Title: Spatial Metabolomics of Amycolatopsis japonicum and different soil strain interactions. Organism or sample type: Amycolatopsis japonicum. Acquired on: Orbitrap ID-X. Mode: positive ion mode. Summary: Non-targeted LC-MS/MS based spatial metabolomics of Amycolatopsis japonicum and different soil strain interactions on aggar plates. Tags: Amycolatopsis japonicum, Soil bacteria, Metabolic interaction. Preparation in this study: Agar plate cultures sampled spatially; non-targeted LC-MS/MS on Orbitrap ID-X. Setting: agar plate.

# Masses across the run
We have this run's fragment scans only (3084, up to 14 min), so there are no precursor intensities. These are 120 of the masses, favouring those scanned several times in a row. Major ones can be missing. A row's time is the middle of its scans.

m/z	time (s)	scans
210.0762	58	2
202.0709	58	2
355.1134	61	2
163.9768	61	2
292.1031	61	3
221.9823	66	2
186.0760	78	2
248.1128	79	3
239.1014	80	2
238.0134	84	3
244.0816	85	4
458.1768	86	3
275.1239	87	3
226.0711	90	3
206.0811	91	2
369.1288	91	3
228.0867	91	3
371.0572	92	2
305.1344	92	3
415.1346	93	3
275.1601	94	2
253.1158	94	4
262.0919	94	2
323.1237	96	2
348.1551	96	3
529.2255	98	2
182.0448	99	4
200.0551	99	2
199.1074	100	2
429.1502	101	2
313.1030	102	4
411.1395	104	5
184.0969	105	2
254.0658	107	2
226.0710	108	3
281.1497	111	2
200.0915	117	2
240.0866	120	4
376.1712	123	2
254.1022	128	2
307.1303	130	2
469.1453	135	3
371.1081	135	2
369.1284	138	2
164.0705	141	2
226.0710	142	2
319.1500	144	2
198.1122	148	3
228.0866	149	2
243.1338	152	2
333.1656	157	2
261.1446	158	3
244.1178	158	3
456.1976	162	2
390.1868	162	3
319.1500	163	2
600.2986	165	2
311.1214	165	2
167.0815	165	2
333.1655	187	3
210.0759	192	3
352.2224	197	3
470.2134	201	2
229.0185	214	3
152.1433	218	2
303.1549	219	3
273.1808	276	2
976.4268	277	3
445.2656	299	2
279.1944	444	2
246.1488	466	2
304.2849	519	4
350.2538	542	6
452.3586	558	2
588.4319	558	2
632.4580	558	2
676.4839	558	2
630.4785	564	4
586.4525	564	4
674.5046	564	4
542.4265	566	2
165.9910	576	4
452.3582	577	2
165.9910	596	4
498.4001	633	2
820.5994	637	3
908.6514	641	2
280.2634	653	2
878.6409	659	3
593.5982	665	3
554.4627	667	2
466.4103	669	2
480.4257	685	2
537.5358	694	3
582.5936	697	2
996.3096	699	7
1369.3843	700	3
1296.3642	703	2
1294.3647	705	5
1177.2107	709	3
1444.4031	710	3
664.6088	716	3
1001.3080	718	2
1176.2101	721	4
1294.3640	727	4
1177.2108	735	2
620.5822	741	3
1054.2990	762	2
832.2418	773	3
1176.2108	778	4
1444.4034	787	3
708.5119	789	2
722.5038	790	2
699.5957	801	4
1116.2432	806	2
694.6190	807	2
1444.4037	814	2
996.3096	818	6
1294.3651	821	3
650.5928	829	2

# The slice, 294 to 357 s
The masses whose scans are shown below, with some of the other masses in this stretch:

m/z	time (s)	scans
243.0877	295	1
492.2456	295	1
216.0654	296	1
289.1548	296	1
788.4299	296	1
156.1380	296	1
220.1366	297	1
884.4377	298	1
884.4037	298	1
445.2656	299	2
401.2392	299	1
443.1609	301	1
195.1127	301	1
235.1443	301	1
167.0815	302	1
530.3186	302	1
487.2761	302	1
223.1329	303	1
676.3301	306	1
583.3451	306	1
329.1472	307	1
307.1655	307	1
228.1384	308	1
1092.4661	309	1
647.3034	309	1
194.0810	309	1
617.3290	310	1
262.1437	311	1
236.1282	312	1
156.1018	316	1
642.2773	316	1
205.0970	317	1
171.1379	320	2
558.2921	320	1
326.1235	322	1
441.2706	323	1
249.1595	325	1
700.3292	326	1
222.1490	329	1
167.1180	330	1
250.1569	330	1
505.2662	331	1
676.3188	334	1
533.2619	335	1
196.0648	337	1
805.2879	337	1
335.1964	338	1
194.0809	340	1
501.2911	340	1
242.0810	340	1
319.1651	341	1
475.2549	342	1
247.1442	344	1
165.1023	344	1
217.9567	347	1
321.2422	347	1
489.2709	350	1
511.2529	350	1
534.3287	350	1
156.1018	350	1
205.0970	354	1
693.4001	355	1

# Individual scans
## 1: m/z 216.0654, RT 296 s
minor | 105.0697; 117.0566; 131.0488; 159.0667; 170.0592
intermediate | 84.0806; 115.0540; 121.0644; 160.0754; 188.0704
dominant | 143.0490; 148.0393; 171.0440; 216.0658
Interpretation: C12H10NO3+; most likely C12H9NO3 as [M+H]+. No structure assigned. Estimated probability 0.86.
Peaks:
115.0540: C9H7+
131.0488: C9H7O+ loss of C3H3NO2
143.0490: C10H7O+ loss of C2H3NO2
148.0393: C8H6NO2+ loss of C4H4O
159.0667: C10H9NO+•
160.0754: C10H10NO+ loss of C2O2
170.0592: C11H8NO+ loss of CH2O2
171.0440: C11H7O2+ loss of CH3NO
188.0704: C11H10NO2+ loss of CO
216.0658: C12H10NO3+ (precursor)

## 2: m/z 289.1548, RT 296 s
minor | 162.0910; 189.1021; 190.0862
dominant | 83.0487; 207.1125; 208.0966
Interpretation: C16H21N2O3+; most likely C16H20N2O3 as [M+H]+. No structure assigned. Estimated probability 0.72.
Peaks:
83.0487: C5H7O+
189.1021: C11H13N2O+
190.0862: C11H12NO2+ loss of C5H9NO
207.1125: C11H15N2O2+ loss of C5H6O
208.0966: C11H14NO3+ loss of C5H7N

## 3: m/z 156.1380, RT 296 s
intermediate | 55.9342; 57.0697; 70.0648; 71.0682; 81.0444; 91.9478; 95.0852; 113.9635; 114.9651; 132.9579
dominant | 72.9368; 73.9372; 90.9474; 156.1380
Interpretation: Tentative composition C9H18NO+. Possibly formed in the source. Much of the strong signal is not assigned to this ion.

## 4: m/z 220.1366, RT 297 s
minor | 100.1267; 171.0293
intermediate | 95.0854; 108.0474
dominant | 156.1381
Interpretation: C10H22NO2S+; most likely C10H21NO2S as [M+H]+. No structure assigned. Estimated probability 0.71.
Peaks:
95.0854: C7H11+
108.0474: C3H10NOS+
156.1381: C9H18NO+ loss of CH4OS

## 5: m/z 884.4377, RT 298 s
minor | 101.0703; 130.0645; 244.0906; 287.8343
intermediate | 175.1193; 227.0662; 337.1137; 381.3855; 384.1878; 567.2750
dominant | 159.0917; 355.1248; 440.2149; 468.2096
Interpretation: Fragments with one fitting formula: 159.0917 C10H11N2+, 130.0645 C9H8N+. Commonly read as 159.0917 (tryptophan immonium), though other structures fit.

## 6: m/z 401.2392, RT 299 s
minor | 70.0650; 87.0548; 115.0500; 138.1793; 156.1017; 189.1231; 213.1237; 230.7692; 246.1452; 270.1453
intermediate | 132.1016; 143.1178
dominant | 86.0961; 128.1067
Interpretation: C18H33N4O6+; most likely C18H32N4O6 as [M+H]+. No structure assigned. Estimated probability 1.00.
Peaks:
70.0650: C4H8N+
86.0961: C5H12N+
87.0548: C3H7N2O+
115.0500: C4H7N2O2+
128.1067: C7H14NO+
132.1016: C6H14NO2+
143.1178: C7H15N2O+
156.1017: C8H14NO2+
189.1231: C8H17N2O3+
213.1237: C10H17N2O3+
Ranked candidates for C18H32N4O6 [M+H]+:
CC(=O)NC(CC(C)C)C(=O)NCC(=O)NCC(=O)NC(CC(C)C)C(=O)O (in silico), p=0.07
CCC(C)C(NC(=O)CNC(=O)CNC(=O)C(NC(C)=O)C(C)CC)C(=O)O (in silico), p=0.03
none of these, p=0.90

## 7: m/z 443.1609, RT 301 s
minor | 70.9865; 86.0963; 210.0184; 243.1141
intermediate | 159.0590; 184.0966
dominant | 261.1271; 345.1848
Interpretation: C16H32N2O8PS+; most likely C16H31N2O8PS as [M+H]+. No structure assigned. Estimated probability 0.91.
Peaks:
86.0963: C5H12N+
159.0590: C6H11N2OS+
184.0966: C9H14NO3+
243.1141: C12H20O3P+
345.1848: C16H29N2O4S+ loss of H3PO4
Ranked candidates for C16H31N2O8PS [M+H]+:
CCCCC(=O)SCCNC(=O)CCNC(=O)C(O)C(C)(C)COP(=O)(O)O (in silico), p=0.13
CC(C)CC(=O)SCCNC(=O)CCNC(=O)C(O)C(C)(C)COP(=O)(O)O (in silico), p=0.06
none of these, p=0.81

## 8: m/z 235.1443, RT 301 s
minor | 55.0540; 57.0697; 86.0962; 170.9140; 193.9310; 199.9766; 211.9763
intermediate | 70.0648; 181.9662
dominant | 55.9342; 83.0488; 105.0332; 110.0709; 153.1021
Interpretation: C13H19N2O2+; most likely C13H18N2O2 as [M+H]+. No structure assigned. Estimated probability 0.78.
Peaks:
55.0540: C4H7+
57.0697: C4H9+
70.0648: C4H8N+
83.0488: C5H7O+
86.0962: C5H12N+
105.0332: C7H5O+
153.1021: C8H13N2O+ loss of C5H6O

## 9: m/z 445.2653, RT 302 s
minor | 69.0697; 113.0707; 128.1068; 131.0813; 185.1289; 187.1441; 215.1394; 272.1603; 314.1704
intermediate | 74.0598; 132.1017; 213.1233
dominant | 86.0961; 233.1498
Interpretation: C20H37N4O7+; most likely C20H36N4O7 as [M+H]+. No structure assigned. Estimated probability 0.98. Likely class: Carboxylic acids and derivatives.
Peaks:
74.0598: C3H8NO+
86.0961: C5H12N+
128.1068: C7H14NO+
131.0813: C5H11N2O2+
132.1017: C6H14NO2+
185.1289: C9H17N2O2+
187.1441: C9H19N2O2+
213.1233: C10H17N2O3+
215.1394: C10H19N2O3+
233.1498: C10H21N2O4+
272.1603: C12H22N3O4+
314.1704: C14H24N3O5+

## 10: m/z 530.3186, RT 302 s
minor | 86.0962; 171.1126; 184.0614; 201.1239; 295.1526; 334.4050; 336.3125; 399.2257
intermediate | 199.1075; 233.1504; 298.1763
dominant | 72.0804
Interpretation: Fragments with one fitting formula: 171.1126 C8H15N2O2+, 72.0804 C4H10N+.

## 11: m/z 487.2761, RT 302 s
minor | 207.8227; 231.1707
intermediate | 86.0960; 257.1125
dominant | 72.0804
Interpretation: Fragments with one fitting formula: 86.0960 C5H12N+, 72.0804 C4H10N+. Tentative formulas, best first: C22H39N4O8+, score 0.15.

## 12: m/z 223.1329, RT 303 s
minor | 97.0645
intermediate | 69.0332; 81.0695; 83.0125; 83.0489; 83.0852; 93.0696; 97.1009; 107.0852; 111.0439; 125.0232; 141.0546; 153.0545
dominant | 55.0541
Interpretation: The ion is C13H19O3+. Estimated probability 1.00.
Peaks:
55.0541: C4H7+
69.0332: C4H5O+
81.0695: C6H9+
83.0125: C4H3O2+
83.0489: C5H7O+
83.0852: C6H11+
93.0696: C7H9+
97.0645: C6H9O+
97.1009: C7H13+
107.0852: C8H11+
111.0439: C6H7O2+
125.0232: C6H5O3+ loss of C7H14
141.0546: C7H9O3+ loss of C6H10
153.0545: C8H9O3+ loss of C5H10

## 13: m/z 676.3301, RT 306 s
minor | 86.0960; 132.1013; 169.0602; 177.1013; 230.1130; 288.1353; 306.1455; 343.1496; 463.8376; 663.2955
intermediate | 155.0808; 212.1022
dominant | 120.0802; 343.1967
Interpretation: Fragments with one fitting formula: 155.0808 C7H11N2O2+, 120.0802 C8H10N+, 86.0960 C5H12N+. Commonly read as 120.0802 (phenylalanine immonium), though other structures fit.

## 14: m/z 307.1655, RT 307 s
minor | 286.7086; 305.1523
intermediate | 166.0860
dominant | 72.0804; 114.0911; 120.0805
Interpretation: [M+H]+ of C16H22N2O4; a weak lead is Acetyl-valyl-phenylalanine, CC(=O)NC(C(=O)NC(Cc1ccccc1)C(=O)O)C(C)C or something close to it. Estimated probability 0.52.
Peaks:
72.0804: C4H10N+
114.0911: C6H12NO+
120.0805: C8H10N+
166.0860: C9H12NO2+

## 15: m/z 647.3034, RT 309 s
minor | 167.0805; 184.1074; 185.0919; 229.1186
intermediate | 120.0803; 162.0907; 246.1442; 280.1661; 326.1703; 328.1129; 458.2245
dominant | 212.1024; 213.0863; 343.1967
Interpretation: Fragments with one fitting formula: 162.0907 C10H12NO+, 120.0803 C8H10N+. Commonly read as 120.0803 (phenylalanine immonium), though other structures fit.

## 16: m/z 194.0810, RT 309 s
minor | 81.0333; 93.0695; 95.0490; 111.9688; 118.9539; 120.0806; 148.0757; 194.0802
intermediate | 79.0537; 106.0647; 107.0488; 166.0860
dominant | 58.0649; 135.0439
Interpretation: C10H12NO3+; most likely C10H11NO3 as [M+H]+. No structure assigned. Estimated probability 0.96.
Peaks:
58.0649: C3H8N+
79.0537: C6H7+
81.0333: C5H5O+
95.0490: C6H7O+ loss of C4H5NO2
106.0647: C7H8N+ loss of C3H4O3
107.0488: C7H7O+ loss of C3H5NO2
120.0806: C8H10N+ loss of C2H2O3
135.0439: C8H7O2+ loss of C2H5NO
148.0757: C9H10NO+ loss of CH2O2
166.0860: C9H12NO2+ loss of CO
194.0802: C10H12NO3+ (precursor)
Ranked candidates for C10H11NO3 [M+H]+:
N-acetyl-alpha-phenylglycine, CC(=O)NC(C(=O)O)c1ccccc1, p=0.50
none of these, p=0.50

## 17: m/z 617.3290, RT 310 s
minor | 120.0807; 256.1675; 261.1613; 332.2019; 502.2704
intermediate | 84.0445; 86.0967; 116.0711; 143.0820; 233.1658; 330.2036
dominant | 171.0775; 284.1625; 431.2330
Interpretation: Fragments with one fitting formula: 120.0807 C8H10N+, 86.0967 C5H12N+, 84.0445 C4H6NO+. Commonly read as 86.0967 (leucine or isoleucine immonium), 84.0445 (glutamate or glutamine fragment), though other structures fit.

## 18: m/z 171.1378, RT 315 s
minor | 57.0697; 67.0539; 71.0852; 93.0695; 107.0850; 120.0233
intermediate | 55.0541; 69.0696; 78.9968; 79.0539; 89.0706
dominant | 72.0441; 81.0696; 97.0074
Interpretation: C10H19O2+; most likely C10H18O2 as [M+H]+. No structure assigned. Estimated probability 0.78.
Peaks:
55.0541: C4H7+
57.0697: C4H9+
67.0539: C5H7+
69.0696: C5H9+
71.0852: C5H11+
79.0539: C6H7+
81.0696: C6H9+ loss of C4H10O2
93.0695: C7H9+
107.0850: C8H11+

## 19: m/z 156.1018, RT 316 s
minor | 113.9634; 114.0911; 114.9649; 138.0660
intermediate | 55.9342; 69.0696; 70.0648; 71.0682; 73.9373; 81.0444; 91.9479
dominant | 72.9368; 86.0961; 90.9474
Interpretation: The ion is C8H14NO2+. Much of the strong signal is not assigned to this ion.

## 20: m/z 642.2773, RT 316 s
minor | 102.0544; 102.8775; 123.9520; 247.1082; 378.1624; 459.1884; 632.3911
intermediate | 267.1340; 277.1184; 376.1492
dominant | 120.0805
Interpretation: Fragments with one fitting formula: 120.0805 C8H10N+, 102.0544 C4H8NO2+. Commonly read as 120.0805 (phenylalanine immonium), though other structures fit.

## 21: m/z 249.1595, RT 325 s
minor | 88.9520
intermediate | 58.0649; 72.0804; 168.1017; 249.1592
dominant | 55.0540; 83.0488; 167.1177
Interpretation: The ion is C14H21N2O2+. Estimated probability 0.97.
Peaks:
55.0540: C4H7+
58.0649: C3H8N+
72.0804: C4H10N+
83.0488: C5H7O+
167.1177: C9H15N2O+ loss of C5H6O
168.1017: C9H14NO2+ loss of C5H7N
249.1592: C14H21N2O2+ (precursor)
Ranked candidates for C14H20N2O2 [M+H]+:
Bohemamine H, CC=C(C)C(=O)NC1=CC(=O)C2(C)CCC(C)N12, p=0.41
CC(C)=CC(=O)NC1=CC(=O)C2(C)CCC(C)N12, p=0.11
C=CCN1CC2CN(C(=O)C3CC3C)CC2C1=O, p=0.07
none of these, p=0.41

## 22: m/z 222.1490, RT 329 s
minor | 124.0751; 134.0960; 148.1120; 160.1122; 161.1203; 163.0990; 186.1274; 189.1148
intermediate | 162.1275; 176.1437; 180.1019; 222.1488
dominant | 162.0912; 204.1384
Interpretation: Level 3: related to the [M+H]+ ion of 5-acetyl-2,6-dimethyl-2,3-dihydro-1H-pyridin-4-one, CC(=O)C1=C(C)NC(C)CC1=O, with +C4H6 (+54.0470 Da). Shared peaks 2, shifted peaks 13. That gives C13H19NO2 ([M+H]+). The formula is firmer than the structure.
Peaks:
134.0960: C9H12N+ loss of C4H8O2
148.1120: C10H14N+ loss of C3H6O2
160.1122: C11H14N+ loss of C2H6O2
162.0912: C10H12NO+ loss of C3H8O
162.1275: C11H16N+ loss of C2H4O2
176.1437: C12H18N+ loss of CH2O2
186.1274: C13H16N+ loss of 2 H2O
204.1384: C13H18NO+ loss of H2O
222.1488: C13H20NO2+ (precursor)

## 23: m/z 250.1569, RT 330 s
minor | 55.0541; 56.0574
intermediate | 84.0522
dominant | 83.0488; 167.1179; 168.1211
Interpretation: Fragments with one fitting formula: 167.1179 C9H15N2O+, 55.0541 C4H7+.

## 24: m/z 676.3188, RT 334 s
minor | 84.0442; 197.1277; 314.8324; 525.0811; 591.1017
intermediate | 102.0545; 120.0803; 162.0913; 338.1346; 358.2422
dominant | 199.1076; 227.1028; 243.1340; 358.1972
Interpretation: Fragments with one fitting formula: 120.0803 C8H10N+, 102.0545 C4H8NO2+, 84.0442 C4H6NO+. Commonly read as 120.0803 (phenylalanine immonium), though other structures fit.

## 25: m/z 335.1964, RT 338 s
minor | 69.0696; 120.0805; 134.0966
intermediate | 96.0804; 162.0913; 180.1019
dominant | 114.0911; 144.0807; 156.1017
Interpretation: C18H27N2O4+; most likely C18H26N2O4 as [M+H]+. No structure assigned. Estimated probability 0.96.
Peaks:
69.0696: C5H9+
96.0804: C6H10N+
114.0911: C6H12NO+
120.0805: C8H10N+
134.0966: C9H12N+
144.0807: C10H10N+
156.1017: C8H14NO2+
162.0913: C10H12NO+
180.1019: C10H14NO2+
Ranked candidates for C18H26N2O4 [M+H]+:
CC(=O)NCCCCCC(=O)Nc1ccc(CCCC(=O)O)cc1 (in silico), p=0.16
none of these, p=0.84

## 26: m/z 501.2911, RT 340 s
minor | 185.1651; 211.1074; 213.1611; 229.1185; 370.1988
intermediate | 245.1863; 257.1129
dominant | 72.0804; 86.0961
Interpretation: C23H41N4O8+; most likely C23H40N4O8 as [M+H]+. No structure assigned. Estimated probability 0.96.
Peaks:
72.0804: C4H10N+
86.0961: C5H12N+
185.1651: C10H21N2O+
211.1074: C10H15N2O3+
229.1185: C10H17N2O4+
245.1863: C12H25N2O3+
257.1129: C11H17N2O5+

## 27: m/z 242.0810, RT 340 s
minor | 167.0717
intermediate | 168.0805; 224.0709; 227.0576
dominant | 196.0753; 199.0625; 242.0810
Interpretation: The ion is C14H12NO3+. Estimated probability 0.99.
Peaks:
168.0805: C12H10N+ loss of C2H2O3
196.0753: C13H10NO+ loss of CH2O2
199.0625: C12H9NO2+•
224.0709: C14H10NO2+ loss of H2O
227.0576: C13H9NO3+•
242.0810: C14H12NO3+ (precursor)
Ranked candidates for C14H11NO3 [M+H]+:
1,3-dihydroxy-N-methylacridone, Cn1c2ccccc2c(=O)c2c(O)cc(O)cc21, p=0.19
1,3-dihydroxy-8-methyl-10H-acridin-9-one, Cc1cccc2[nH]c3cc(O)cc(O)c3c(=O)c12, p=0.10
1,3-dihydroxy-5-methyl-10H-acridin-9-one, Cc1cccc2c(=O)c3c(O)cc(O)cc3[nH]c12, p=0.10
1,3-dihydroxy-6-methyl-10H-acridin-9-one, Cc1ccc2c(=O)c3c(O)cc(O)cc3[nH]c2c1, p=0.07
none of these, p=0.54

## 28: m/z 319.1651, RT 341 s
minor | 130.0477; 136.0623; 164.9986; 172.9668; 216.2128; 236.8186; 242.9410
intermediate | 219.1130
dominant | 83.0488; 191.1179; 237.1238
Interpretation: C17H23N2O4+; most likely C17H22N2O4 as [M+H]+. No structure assigned. Estimated probability 0.87.
Peaks:
83.0488: C5H7O+
191.1179: C11H15N2O+
219.1130: C12H15N2O2+
237.1238: C12H17N2O3+ loss of C5H6O
Ranked candidates for C17H22N2O4 [M+H]+:
[2-(4-morpholin-4-ylanilino)-2-oxoethyl] (E)-pent-2-enoate, CCC=CC(=O)OCC(=O)Nc1ccc(N2CCOCC2)cc1, p=0.06
CC1CC1C(=O)OCC(=O)Nc1ccc(N2CCOCC2)cc1, p=0.04
CC(C)=CC(=O)OCC(=O)Nc1ccc(N2CCOCC2)cc1, p=0.03
none of these, p=0.87

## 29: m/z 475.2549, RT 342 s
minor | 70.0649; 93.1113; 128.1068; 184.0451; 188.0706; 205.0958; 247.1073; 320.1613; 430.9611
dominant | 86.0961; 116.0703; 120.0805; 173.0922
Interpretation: C24H35N4O6+; most likely C24H34N4O6 as [M+H]+. No structure assigned. Estimated probability 0.98.
Peaks:
70.0649: C4H8N+
86.0961: C5H12N+
116.0703: C5H10NO2+
120.0805: C8H10N+
128.1068: C7H14NO+
173.0922: C7H13N2O3+
188.0706: C11H10NO2+
247.1073: C13H15N2O3+

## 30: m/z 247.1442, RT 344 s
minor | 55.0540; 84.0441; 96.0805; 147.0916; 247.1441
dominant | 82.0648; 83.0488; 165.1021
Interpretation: The ion is C14H19N2O2+. Estimated probability 0.99.
Peaks:
55.0540: C4H7+
82.0648: C5H8N+
83.0488: C5H7O+
84.0441: C4H6NO+
165.1021: C9H13N2O+ loss of C5H6O
247.1441: C14H19N2O2+ (precursor)

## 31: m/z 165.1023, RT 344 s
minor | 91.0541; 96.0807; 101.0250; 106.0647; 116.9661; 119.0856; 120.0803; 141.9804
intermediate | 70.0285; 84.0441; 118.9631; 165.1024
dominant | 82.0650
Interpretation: The ion is C9H13N2O+. Estimated probability 0.99.
Peaks:
70.0285: C3H4NO+ loss of C6H9N
82.0650: C5H8N+ loss of C4H5NO
84.0441: C4H6NO+ loss of C5H7N
91.0541: C7H7+ loss of C2H6N2O
96.0807: C6H10N+ loss of C3H3NO
106.0647: C7H8N+ loss of C2H5NO
165.1024: C9H13N2O+ (precursor)

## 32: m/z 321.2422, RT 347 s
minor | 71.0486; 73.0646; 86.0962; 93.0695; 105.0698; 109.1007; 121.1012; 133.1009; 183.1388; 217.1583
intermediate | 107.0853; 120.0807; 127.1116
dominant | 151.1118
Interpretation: Tentative formulas, best first: C20H33O3+, score 0.71. If C20H33O3+: fragments: 217.1583 C15H21O+, 151.1118 C10H15O+, 133.1009 C10H13+, 127.1116 C8H15O+, 121.1012 C9H13+, 109.1007 C8H13+, 107.0853 C8H11+, 105.0698 C8H9+, 93.0695 C7H9+, 73.0646 C4H9O+, 71.0486 C4H7O+.

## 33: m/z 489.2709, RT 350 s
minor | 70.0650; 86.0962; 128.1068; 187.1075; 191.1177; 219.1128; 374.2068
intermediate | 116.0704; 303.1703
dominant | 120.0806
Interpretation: C25H37N4O6+; most likely C25H36N4O6 as [M+H]+. No structure assigned. Estimated probability 1.00.
Peaks:
116.0704: C5H10NO2+
120.0806: C8H10N+
128.1068: C7H14NO+
187.1075: C8H15N2O3+
191.1177: C11H15N2O+
303.1703: C17H23N2O3+
Ranked candidates for C25H36N4O6 [M+H]+:
CC(=O)NC(CC(C)C)C(=O)NC(Cc1ccccc1)C(=O)NC(C)C(=O)N1CCCC1C(=O)O (in silico), p=0.09
CCC(C)C(NC(C)=O)C(=O)NC(Cc1ccccc1)C(=O)NC(C)C(=O)N1CCCC1C(=O)O (in silico), p=0.05
none of these, p=0.86

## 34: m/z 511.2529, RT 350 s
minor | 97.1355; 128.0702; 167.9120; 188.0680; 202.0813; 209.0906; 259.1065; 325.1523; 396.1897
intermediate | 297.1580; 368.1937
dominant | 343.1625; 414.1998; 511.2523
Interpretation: Appears at about the same time as scan 33, and together they fit one molecule, C25H36N4O6, as [M+H]+ there and [M+Na]+ here. That would make the ion C25H36N4NaO6+.
Peaks:
188.0680: C9H11NNaO2+
202.0813: C7H12N3O4+
325.1523: C17H22N2NaO3+
343.1625: C17H24N2NaO4+
368.1937: C19H27N3NaO3+
396.1897: C20H27N3NaO4+
414.1998: C20H29N3NaO5+ loss of C5H7NO
511.2523: C25H36N4NaO6+ (precursor)

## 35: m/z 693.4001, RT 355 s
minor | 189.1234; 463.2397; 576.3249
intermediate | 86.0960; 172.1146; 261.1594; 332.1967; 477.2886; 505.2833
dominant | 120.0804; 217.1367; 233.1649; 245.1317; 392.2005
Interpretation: C34H57N6O7S+; most likely C34H56N6O7S as [M+H]+. No structure assigned. Estimated probability 0.99.
Peaks:
86.0960: C5H12N+
120.0804: C8H10N+
172.1146: C9H18NS+
189.1234: C8H17N2O3+
217.1367: C10H21N2OS+
233.1649: C14H21N2O+
261.1594: C15H21N2O2+
332.1967: C18H26N3O3+
392.2005: C20H30N3O3S+
505.2833: C26H41N4O4S+

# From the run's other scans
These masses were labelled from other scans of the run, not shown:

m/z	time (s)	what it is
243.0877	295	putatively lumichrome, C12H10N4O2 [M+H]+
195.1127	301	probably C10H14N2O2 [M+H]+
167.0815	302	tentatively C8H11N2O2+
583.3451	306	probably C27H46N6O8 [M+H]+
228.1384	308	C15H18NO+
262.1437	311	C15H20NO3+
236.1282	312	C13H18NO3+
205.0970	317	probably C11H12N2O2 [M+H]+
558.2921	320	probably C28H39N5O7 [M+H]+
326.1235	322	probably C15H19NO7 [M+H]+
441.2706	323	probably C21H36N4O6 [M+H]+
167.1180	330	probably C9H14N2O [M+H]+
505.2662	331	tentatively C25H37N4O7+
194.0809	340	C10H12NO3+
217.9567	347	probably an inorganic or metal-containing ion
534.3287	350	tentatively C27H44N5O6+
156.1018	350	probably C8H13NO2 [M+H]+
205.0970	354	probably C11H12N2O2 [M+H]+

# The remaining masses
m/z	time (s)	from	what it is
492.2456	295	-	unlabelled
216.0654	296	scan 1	probably C12H9NO3 [M+H]+
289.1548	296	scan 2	probably C16H20N2O3 [M+H]+
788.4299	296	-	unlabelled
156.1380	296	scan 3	tentatively C9H18NO+ (the spectrum may be mixed)
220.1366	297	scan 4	probably C10H21NO2S [M+H]+
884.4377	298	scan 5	unlabelled
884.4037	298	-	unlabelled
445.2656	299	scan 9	probably C20H36N4O7 [M+H]+
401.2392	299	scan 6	probably C18H32N4O6 [M+H]+
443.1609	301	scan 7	probably C16H31N2O8PS [M+H]+
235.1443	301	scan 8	probably C13H18N2O2 [M+H]+
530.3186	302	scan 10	unlabelled
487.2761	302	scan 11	unlabelled
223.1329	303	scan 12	C13H19O3+
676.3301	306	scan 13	unlabelled
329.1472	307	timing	probably [M+Na]+ of the molecule that gives 307.1655 (tentatively Acetyl-valyl-phenylalanine or an isomer)
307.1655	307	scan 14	tentatively Acetyl-valyl-phenylalanine or an isomer, C16H22N2O4 [M+H]+
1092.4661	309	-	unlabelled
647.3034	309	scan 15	unlabelled
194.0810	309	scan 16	probably C10H11NO3 [M+H]+
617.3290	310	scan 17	unlabelled
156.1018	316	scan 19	probably C8H14NO2+ (the spectrum may be mixed)
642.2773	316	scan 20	unlabelled
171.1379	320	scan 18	probably C10H18O2 [M+H]+
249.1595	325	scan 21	C14H21N2O2+
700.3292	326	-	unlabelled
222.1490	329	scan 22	probably C13H19NO2 [M+H]+
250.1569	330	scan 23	unlabelled
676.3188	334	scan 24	unlabelled
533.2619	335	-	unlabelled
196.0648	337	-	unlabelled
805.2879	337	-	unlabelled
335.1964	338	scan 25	probably C18H26N2O4 [M+H]+
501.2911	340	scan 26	probably C23H40N4O8 [M+H]+
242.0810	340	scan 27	C14H12NO3+
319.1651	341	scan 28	probably C17H22N2O4 [M+H]+
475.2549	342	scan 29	probably C24H34N4O6 [M+H]+
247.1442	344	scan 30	C14H19N2O2+
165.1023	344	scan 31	C9H13N2O+
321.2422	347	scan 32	unlabelled
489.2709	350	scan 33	probably C25H36N4O6 [M+H]+
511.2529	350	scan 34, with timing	probably [M+Na]+ of the molecule that gives 489.2709 (C25H36N4O6)
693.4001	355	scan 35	probably C34H56N6O7S [M+H]+

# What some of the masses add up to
- At 307 s, 2 masses probably come from one molecule, tentatively Acetyl-valyl-phenylalanine or an isomer (C16H22N2O4): 307.1655 [M+H]+ and 329.1472 [M+Na]+.
- At 350 s, 2 masses probably come from one molecule, C25H36N4O6: 489.2709 [M+H]+ and 511.2529 [M+Na]+.